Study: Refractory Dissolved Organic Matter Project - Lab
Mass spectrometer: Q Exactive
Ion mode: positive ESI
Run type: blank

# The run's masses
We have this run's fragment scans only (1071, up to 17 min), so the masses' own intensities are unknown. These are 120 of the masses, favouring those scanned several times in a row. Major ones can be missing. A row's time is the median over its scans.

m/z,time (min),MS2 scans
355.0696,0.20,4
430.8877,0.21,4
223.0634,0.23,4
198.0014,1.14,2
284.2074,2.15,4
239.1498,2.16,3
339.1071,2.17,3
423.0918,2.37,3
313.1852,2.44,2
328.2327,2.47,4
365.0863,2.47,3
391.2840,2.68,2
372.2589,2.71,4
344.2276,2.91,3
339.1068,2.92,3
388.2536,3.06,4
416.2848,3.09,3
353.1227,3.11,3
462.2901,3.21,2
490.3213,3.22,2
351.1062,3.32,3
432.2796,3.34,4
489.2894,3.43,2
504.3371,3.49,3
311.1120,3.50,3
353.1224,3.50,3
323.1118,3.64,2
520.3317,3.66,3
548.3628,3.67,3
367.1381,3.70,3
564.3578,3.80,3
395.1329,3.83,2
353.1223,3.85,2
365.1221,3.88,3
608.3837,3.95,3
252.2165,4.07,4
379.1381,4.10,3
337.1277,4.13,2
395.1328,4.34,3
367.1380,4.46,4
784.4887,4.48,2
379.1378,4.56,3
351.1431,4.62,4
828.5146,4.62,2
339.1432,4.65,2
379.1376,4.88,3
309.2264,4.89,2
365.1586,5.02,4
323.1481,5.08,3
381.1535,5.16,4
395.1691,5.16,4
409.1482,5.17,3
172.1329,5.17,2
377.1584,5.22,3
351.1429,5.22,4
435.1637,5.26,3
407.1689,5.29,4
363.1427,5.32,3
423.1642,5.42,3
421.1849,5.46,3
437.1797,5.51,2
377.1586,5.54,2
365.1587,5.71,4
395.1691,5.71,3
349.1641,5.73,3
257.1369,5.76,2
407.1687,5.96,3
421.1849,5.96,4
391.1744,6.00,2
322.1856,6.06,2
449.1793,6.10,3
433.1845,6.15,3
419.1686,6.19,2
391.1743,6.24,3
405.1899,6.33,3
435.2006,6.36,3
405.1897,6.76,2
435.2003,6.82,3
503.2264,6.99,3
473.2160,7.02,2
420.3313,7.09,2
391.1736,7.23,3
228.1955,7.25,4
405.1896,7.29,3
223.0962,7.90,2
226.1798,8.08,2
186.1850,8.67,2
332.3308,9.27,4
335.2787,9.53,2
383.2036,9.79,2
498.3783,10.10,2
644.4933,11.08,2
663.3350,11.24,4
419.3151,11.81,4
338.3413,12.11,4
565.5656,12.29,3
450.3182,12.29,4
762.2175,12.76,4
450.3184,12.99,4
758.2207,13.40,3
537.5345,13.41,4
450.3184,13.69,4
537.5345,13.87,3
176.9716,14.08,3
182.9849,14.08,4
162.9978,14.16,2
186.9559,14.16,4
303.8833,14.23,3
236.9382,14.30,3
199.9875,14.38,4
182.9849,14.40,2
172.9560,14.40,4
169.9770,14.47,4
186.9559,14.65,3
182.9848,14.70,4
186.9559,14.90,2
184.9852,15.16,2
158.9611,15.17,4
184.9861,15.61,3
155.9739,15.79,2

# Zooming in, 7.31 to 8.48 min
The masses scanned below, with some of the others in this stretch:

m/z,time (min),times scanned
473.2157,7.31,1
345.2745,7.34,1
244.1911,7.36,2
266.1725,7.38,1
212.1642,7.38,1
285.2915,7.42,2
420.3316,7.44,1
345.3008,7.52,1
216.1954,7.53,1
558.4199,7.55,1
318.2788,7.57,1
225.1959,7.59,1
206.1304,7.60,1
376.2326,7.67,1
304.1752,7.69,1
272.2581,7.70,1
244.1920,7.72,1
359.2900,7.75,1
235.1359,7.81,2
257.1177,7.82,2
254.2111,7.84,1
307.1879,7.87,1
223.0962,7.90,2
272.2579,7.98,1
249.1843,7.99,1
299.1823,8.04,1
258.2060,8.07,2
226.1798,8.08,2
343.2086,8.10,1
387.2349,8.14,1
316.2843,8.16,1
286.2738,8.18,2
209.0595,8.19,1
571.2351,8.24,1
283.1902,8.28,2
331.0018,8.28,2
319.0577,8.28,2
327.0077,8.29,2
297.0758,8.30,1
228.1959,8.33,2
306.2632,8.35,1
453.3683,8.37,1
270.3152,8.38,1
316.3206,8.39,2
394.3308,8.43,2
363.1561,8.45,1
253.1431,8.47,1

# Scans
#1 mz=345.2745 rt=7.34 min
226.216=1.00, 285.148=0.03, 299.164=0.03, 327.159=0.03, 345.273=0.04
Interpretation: Tentative formulas, best first: C18H37N2O4+, score 0.24. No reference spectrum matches.

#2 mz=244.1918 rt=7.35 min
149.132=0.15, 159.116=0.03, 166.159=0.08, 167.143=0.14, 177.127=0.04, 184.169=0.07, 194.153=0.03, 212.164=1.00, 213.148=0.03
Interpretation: Mass differences fit CH4O to 212.164. Fragments with one fitting formula: 167.143 C11H19O+, 166.159 C11H20N+. Formula: undetermined. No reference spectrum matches.

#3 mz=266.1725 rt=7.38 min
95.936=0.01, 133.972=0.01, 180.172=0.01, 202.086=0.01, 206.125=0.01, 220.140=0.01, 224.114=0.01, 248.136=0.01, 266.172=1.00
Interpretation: Ion formula C13H25NNaO3+; adduct and structure open. Another ion of the same compound would help confirm this.

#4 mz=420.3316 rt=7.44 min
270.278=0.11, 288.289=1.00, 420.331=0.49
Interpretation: Ion formula probably C22H46NO6+.
Peak formulas, by exact mass: m/z 270.278 C17H36NO+; m/z 288.289 C17H38NO2+; m/z 420.331 C22H46NO6+ (precursor)

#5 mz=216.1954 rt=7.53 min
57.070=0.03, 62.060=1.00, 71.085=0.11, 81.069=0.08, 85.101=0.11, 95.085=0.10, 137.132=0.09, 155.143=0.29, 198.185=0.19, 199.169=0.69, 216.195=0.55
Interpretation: Tentatively NAE 10:0, CCCCCCCCCC(=O)NCCO (C12H25NO2, [M+H]+). Class: Organonitrogen compounds.
Peak formulas, by exact mass: m/z 62.060 C2H8NO+; m/z 71.085 C5H11+; m/z 81.069 C6H9+; m/z 85.101 C6H13+; m/z 95.085 C7H11+; m/z 137.132 C10H17+; m/z 155.143 C10H19O+ (C2H7NO lost); m/z 198.185 C12H24NO+ (H2O lost); m/z 199.169 C12H23O2+ (NH3 lost); m/z 216.195 C12H26NO2+ (precursor)
Structure candidates for C12H25NO2 [M+H]+, most likely first: NAE 10:0, CCCCCCCCCC(=O)NCCO, p=0.67; 1-(2-hydroxyethylamino)dec-1-en-2-ol, CCCCCCCCC(O)=CNCCO, p=0.03; other, p=0.30

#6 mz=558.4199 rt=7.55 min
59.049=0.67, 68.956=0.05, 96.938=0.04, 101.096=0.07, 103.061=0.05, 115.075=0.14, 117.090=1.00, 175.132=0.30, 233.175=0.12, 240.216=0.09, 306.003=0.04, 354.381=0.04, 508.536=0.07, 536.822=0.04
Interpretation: PPG (9), CC(O)COC(C)COC(C)COC(C)COC(C)COC(C)COC(C)COC(C)COC(C)CO; C27H56O10, [M+NH4]+. No standard was run. Class: Organooxygen compounds.
Peak formulas, by exact mass: m/z 59.049 C3H7O+; m/z 101.096 C6H13O+; m/z 115.075 C6H11O2+; m/z 117.090 C6H13O2+; m/z 175.132 C9H19O3+
Structure candidates for C27H56O10 [M+NH4]+, most likely first: PPG (9), CC(O)COC(C)COC(C)COC(C)COC(C)COC(C)COC(C)COC(C)COC(C)CO, p=0.93; other, p=0.07

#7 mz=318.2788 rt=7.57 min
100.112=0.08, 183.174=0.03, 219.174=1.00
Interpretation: Ion formula C21H36NO+; adduct and structure open.
Peak formulas, by exact mass: m/z 100.112 C6H14N+; m/z 219.174 C15H23O+ (C6H13N lost)

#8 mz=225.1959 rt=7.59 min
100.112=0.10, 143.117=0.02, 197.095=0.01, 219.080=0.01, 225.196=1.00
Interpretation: Dicyclohexylurea, O=C(NC1CCCCC1)NC1CCCCC1; C13H24N2O, [M+H]+. No standard was run. Class: Organic carbonic acids and derivatives.
Peak formulas, by exact mass: m/z 100.112 C6H14N+; m/z 143.117 C7H15N2O+ (C6H10 lost); m/z 225.196 C13H25N2O+ (precursor)
Structure candidates for C13H24N2O [M+H]+, most likely first: Dicyclohexylurea, O=C(NC1CCCCC1)NC1CCCCC1, p=0.94; other, p=0.06

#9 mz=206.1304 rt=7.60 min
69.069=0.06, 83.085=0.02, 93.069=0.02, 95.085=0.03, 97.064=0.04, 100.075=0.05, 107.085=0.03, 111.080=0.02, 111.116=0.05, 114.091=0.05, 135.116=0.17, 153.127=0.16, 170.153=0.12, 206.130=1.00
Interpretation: Ion formula probably C10H21ClNO+.
Peak formulas, by exact mass: m/z 69.069 C5H9+; m/z 83.085 C6H11+; m/z 93.069 C7H9+; m/z 95.085 C7H11+; m/z 97.064 C6H9O+; m/z 100.075 C5H10NO+; m/z 107.085 C8H11+; m/z 111.080 C7H11O+; m/z 111.116 C8H15+ (C2H6ClNO lost); m/z 114.091 C6H12NO+ (C4H9Cl lost); m/z 170.153 C10H20NO+ (HCl lost); m/z 206.130 C10H21ClNO+ (precursor)

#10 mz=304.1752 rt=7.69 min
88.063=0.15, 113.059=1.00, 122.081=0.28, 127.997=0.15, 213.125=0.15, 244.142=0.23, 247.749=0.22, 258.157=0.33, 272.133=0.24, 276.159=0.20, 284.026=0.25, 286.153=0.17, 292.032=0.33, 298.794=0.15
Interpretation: Ion formula probably C14H26NO6+.

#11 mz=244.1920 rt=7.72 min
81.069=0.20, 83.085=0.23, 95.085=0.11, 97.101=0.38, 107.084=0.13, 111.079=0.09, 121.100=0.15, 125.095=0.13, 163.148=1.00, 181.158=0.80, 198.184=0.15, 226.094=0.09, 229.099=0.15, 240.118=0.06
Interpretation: Fragments with one fitting formula: 97.101 C7H13+, 83.085 C6H11+, 81.069 C6H9+. Formula: undetermined. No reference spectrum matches.

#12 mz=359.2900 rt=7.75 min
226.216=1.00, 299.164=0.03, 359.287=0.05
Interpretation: Tentative formulas, best first: C19H39N2O4+, score 0.15. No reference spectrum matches.

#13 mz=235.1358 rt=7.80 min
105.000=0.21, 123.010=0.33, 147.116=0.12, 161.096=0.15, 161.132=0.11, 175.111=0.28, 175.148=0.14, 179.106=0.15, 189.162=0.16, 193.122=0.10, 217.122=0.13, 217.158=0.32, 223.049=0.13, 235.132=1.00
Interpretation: Formula: undetermined. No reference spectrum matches.

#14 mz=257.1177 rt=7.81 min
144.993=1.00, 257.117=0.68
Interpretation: Ion formula probably C11H22NaO3S+.
Peak formulas, by exact mass: m/z 144.993 C3H6NaO3S+; m/z 257.117 C11H22NaO3S+ (precursor)

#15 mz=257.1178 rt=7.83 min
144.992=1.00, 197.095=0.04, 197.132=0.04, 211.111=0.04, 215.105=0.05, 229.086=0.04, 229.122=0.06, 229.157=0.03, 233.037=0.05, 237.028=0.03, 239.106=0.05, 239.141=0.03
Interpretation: Reads as calcium adduct ion (CaC13H22ONa+).

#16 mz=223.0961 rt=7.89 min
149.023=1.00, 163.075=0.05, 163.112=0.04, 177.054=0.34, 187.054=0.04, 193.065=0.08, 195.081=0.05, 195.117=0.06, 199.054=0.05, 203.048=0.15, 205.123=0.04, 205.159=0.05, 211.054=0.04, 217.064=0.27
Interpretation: Tentatively Diethyl phthalate, CCOC(=O)c1ccccc1C(=O)OCC (C12H14O4, [M+H]+).
Peak formulas, by exact mass: m/z 149.023 C8H5O3+ (C4H10O lost); m/z 163.075 C10H11O2+ (C2H4O2 lost); m/z 177.054 C10H9O3+ (C2H6O lost)
Structure candidates for C12H14O4 [M+H]+, most likely first: Diethyl phthalate, CCOC(=O)c1ccccc1C(=O)OCC, p=0.64; other, p=0.36

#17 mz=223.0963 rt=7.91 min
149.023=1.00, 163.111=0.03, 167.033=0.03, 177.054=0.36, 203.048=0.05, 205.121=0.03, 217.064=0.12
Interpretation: Tentatively Diethyl phthalate, CCOC(=O)c1ccccc1C(=O)OCC (C12H14O4, [M+H]+).
Peak formulas, by exact mass: m/z 149.023 C8H5O3+ (C4H10O lost); m/z 177.054 C10H9O3+ (C2H6O lost)
Structure candidates for C12H14O4 [M+H]+, most likely first: Diethyl phthalate, CCOC(=O)c1ccccc1C(=O)OCC, p=0.63; other, p=0.37

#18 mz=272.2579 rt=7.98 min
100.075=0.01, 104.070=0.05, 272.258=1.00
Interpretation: Ion C16H34NO2+, likely [M+H]+ of C16H33NO2; structure open. Class: Carboxylic acids and derivatives. This scan alone may not settle the call.
Peak formulas, by exact mass: m/z 100.075 C5H10NO+; m/z 104.070 C4H10NO2+; m/z 272.258 C16H34NO2+ (precursor)
Structure candidates for C16H33NO2 [M+H]+, most likely first: 2-(Dodecyldimethylammonio)acetate, CCCCCCCCCCCC[N+](C)(C)CC(=O)[O-], p=0.29; other, p=0.71

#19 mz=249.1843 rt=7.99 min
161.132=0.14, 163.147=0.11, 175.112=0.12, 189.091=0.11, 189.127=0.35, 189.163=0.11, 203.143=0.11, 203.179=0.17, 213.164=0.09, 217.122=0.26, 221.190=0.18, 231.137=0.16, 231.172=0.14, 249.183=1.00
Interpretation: Ion formula C16H25O2+; adduct and structure open.
Peak formulas, by exact mass: m/z 161.132 C12H17+ (C4H8O2 lost); m/z 163.147 C12H19+ (C4H6O2 lost); m/z 175.112 C12H15O+ (C4H10O lost); m/z 189.127 C13H17O+ (C3H8O lost); m/z 189.163 C14H21+ (C2H4O2 lost); m/z 203.143 C14H19O+ (C2H6O lost); m/z 203.179 C15H23+ (CH2O2 lost); m/z 213.164 C16H21+ (2 H2O lost); m/z 249.183 C16H25O2+ (precursor)

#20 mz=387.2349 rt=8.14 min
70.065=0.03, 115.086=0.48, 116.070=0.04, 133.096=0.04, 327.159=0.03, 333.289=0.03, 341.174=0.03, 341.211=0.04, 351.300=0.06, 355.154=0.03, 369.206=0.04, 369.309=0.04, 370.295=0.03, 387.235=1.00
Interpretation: Fragments with one fitting formula: 116.070 C5H10NO2+, 115.086 C5H11N2O+, 70.065 C4H8N+. Formula: undetermined. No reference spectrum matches.

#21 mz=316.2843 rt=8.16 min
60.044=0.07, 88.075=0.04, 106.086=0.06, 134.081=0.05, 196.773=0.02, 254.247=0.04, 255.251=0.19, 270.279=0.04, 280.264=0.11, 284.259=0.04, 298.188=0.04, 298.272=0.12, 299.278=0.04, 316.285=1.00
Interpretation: Mass differences fit H2O to 298.272, CH4O to 284.259, 2 H2O to 280.264, CH2O2 to 270.279. Fragments with one fitting formula: 134.081 C5H12NO3+, 106.086 C4H12NO2+, 88.075 C4H10NO+, 60.044 C2H6NO+. Formula: undetermined. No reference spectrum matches.

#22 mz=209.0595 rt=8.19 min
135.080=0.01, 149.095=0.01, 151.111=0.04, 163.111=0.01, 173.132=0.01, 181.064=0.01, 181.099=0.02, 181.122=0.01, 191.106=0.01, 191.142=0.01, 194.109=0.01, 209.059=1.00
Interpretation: Ion formula probably C14H9O2+.

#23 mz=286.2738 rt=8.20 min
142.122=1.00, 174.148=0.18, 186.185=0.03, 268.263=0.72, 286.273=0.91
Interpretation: Ion formula C17H36NO2+; adduct and structure open.
Peak formulas, by exact mass: m/z 142.122 C8H16NO+; m/z 174.148 C9H20NO2+; m/z 268.263 C17H34NO+ (H2O lost); m/z 286.273 C17H36NO2+ (precursor)

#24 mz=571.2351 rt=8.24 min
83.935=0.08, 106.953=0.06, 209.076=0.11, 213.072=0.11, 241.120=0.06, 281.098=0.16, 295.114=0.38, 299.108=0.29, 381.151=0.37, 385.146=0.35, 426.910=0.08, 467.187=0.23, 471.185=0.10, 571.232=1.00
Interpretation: Ion C25H40NaO13+, likely [M+Na]+ of C25H40O13; structure open. Class: Carboxylic acids and derivatives.
Peak formulas, by exact mass: m/z 213.072 C8H14NaO5+; m/z 241.120 C14H18NaO2+; m/z 281.098 C12H18NaO6+; m/z 295.114 C13H20NaO6+; m/z 299.108 C12H20NaO7+; m/z 381.151 C17H26NaO8+; m/z 385.146 C16H26NaO9+; m/z 467.187 C21H32NaO10+; m/z 471.185 C22H31O11+; m/z 571.232 C25H40NaO13+ (precursor)
Structure candidates for C25H40O13 [M+Na]+, most likely first: COC(=O)CC(C)OC(=O)CC(C)OC(=O)CC(C)OC(=O)CC(C)OC(=O)CC(C)OC(=O)CC(C)O (in silico), p=0.18; CCC(O)C(=O)OC(CC)C(=O)OC(CC)C(=O)OC(CC)C(=O)OC(CC)C(=O)OC(CC)C(=O)OC, p=0.04; other, p=0.78

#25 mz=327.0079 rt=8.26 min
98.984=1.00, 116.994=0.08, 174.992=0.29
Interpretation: Ion formula probably C9H19Cl3O4P+.
Structure candidates for C9H18Cl3O4P [M+H]+, most likely first: Tris(2-chloropropyl) phosphate, CC(Cl)COP(=O)(OCC(C)Cl)OCC(C)Cl, p=0.38; Tris(1-chloro-2-propyl)phosphate, CC(CCl)OP(=O)(OC(C)CCl)OC(C)CCl, p=0.17; bis(1-chloropropan-2-yl) 2-chloropropyl phosphate, CC(Cl)COP(=O)(OC(C)CCl)OC(C)CCl, p=0.06; 1-chloropropan-2-yl bis(2-chloropropyl) phosphate, CC(Cl)COP(=O)(OCC(C)Cl)OC(C)CCl, p=0.04; Tris(3-chloropropyl) phosphate, O=P(OCCCCl)(OCCCCl)OCCCCl, p=0.04; other, p=0.31

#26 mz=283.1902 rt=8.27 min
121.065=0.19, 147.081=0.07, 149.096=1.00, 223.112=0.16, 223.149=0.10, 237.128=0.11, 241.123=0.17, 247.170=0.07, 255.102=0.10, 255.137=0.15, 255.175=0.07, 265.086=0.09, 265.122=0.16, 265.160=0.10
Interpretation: Ion formula probably C16H27O4+.
Peak formulas, by exact mass: m/z 121.065 C8H9O+; m/z 147.081 C10H11O+; m/z 149.096 C10H13O+

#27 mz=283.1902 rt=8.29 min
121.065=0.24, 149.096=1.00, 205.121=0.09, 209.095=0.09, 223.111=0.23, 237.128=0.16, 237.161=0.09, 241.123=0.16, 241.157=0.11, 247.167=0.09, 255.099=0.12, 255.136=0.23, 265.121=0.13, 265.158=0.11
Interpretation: Ion formula probably C16H27O4+.

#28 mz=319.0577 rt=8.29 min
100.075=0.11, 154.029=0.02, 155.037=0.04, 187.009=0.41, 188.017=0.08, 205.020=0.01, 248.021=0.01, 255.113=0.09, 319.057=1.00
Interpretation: Ion C10H20N2NaO2S3+, likely [M+Na]+ of C10H20N2O2S3; structure open.
Peak formulas, by exact mass: m/z 100.075 C5H10NO+; m/z 154.029 C5H9NNaOS+; m/z 188.017 C5H11NNaOS2+; m/z 255.113 C10H20N2NaO2S+ (S2 lost); m/z 319.057 C10H20N2NaO2S3+ (precursor)
Structure candidates for C10H20N2O2S3 [M+Na]+, most likely first: CCN(CC)C(=O)SSSC(=O)N(CC)CC (in silico), p=0.20; other, p=0.80

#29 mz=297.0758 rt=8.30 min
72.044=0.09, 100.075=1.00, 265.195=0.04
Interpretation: Elutes with scan 28, and together they fit one molecule, C10H20N2O2S3, as [M+Na]+ there and [M+H]+ here. That would make the ion C10H21N2O2S3+.
Peak formulas, by exact mass: m/z 72.044 C3H6NO+; m/z 100.075 C5H10NO+

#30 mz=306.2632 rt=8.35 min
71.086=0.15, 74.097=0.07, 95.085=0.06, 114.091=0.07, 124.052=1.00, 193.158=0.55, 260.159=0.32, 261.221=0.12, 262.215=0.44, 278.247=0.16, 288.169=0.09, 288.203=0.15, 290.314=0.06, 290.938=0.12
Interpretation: Fragments with one fitting formula: 95.085 C7H11+, 71.086 C5H11+. Formula: undetermined. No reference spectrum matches.

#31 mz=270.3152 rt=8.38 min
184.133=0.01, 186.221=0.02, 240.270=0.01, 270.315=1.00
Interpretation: Ion formula C18H40N+; adduct and structure open. Class: Organonitrogen compounds.
Peak formulas, by exact mass: m/z 186.221 C12H28N+ (C6H12 lost); m/z 270.315 C18H40N+ (precursor)

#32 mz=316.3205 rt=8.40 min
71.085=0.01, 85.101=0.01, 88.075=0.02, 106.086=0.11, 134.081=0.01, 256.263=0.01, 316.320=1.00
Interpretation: Ion formula C19H42NO2+; adduct and structure open.
Peak formulas, by exact mass: m/z 71.085 C5H11+; m/z 85.101 C6H13+; m/z 256.263 C16H34NO+ (C3H8O lost); m/z 316.320 C19H42NO2+ (precursor)

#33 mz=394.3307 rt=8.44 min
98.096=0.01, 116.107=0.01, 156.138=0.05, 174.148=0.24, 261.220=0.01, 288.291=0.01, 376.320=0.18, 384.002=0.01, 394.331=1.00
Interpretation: Ion formula C24H44NO3+; adduct and structure open.
Peak formulas, by exact mass: m/z 98.096 C6H12N+; m/z 116.107 C6H14NO+; m/z 156.138 C9H18NO+; m/z 174.148 C9H20NO2+; m/z 376.320 C24H42NO2+ (H2O lost); m/z 394.331 C24H44NO3+ (precursor)

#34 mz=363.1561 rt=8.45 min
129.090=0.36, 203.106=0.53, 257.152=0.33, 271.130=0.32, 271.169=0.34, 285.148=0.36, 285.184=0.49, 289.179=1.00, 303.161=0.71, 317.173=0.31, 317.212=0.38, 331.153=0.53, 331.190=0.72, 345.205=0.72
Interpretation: Fragments with one fitting formula: 129.090 C7H13O2+. Formula: undetermined. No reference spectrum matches.

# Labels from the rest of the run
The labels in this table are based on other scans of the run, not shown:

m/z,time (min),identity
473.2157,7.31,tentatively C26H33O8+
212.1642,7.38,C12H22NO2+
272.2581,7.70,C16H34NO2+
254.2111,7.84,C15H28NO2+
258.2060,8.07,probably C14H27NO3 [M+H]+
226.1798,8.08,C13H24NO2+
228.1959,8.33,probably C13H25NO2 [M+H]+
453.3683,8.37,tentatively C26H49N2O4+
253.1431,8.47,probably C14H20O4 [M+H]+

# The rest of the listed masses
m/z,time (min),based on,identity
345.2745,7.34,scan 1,unlabelled
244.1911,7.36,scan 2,unlabelled
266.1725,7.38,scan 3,probably C13H25NNaO3+
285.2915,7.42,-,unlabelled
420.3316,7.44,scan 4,tentatively C22H46NO6+
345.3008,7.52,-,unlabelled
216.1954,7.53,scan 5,"tentatively NAE 10:0, C12H25NO2 [M+H]+"
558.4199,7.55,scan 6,"PPG (9), C27H56O10 [M+NH4]+, usually a lab contaminant"
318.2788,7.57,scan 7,C21H36NO+
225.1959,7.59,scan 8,"Dicyclohexylurea, C13H24N2O [M+H]+, usually a lab contaminant"
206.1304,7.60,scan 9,tentatively C10H21ClNO+
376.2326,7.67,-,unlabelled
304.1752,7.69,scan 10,tentatively C14H26NO6+
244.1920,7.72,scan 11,unlabelled
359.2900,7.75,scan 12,unlabelled
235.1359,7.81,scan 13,unlabelled
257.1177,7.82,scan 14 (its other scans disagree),tentatively C11H22NaO3S+
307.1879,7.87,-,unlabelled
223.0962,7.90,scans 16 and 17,"tentatively Diethyl phthalate, C12H14O4 [M+H]+, usually a lab contaminant"
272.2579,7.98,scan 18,probably C16H33NO2 [M+H]+
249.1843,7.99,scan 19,C16H25O2+
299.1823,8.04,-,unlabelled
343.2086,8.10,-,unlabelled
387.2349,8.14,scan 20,unlabelled
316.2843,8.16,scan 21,unlabelled
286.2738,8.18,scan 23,C17H36NO2+
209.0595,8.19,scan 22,tentatively C14H9O2+
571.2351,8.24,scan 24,probably C25H40O13 [M+Na]+
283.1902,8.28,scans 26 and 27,tentatively C16H27O4+
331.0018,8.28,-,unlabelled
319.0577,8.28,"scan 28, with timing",probably [M+Na]+ of the molecule that gives 297.0758 (C10H20N2O2S3)
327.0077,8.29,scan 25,tentatively C9H19Cl3O4P+
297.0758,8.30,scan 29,probably C10H20N2O2S3 [M+H]+
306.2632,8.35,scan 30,unlabelled
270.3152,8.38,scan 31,C18H40N+
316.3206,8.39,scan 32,C19H42NO2+
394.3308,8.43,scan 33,C24H44NO3+
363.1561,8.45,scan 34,unlabelled

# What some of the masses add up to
- At 8.30 min, 2 masses probably come from one molecule, C10H20N2O2S3: 297.0758 [M+H]+ and 319.0577 [M+Na]+.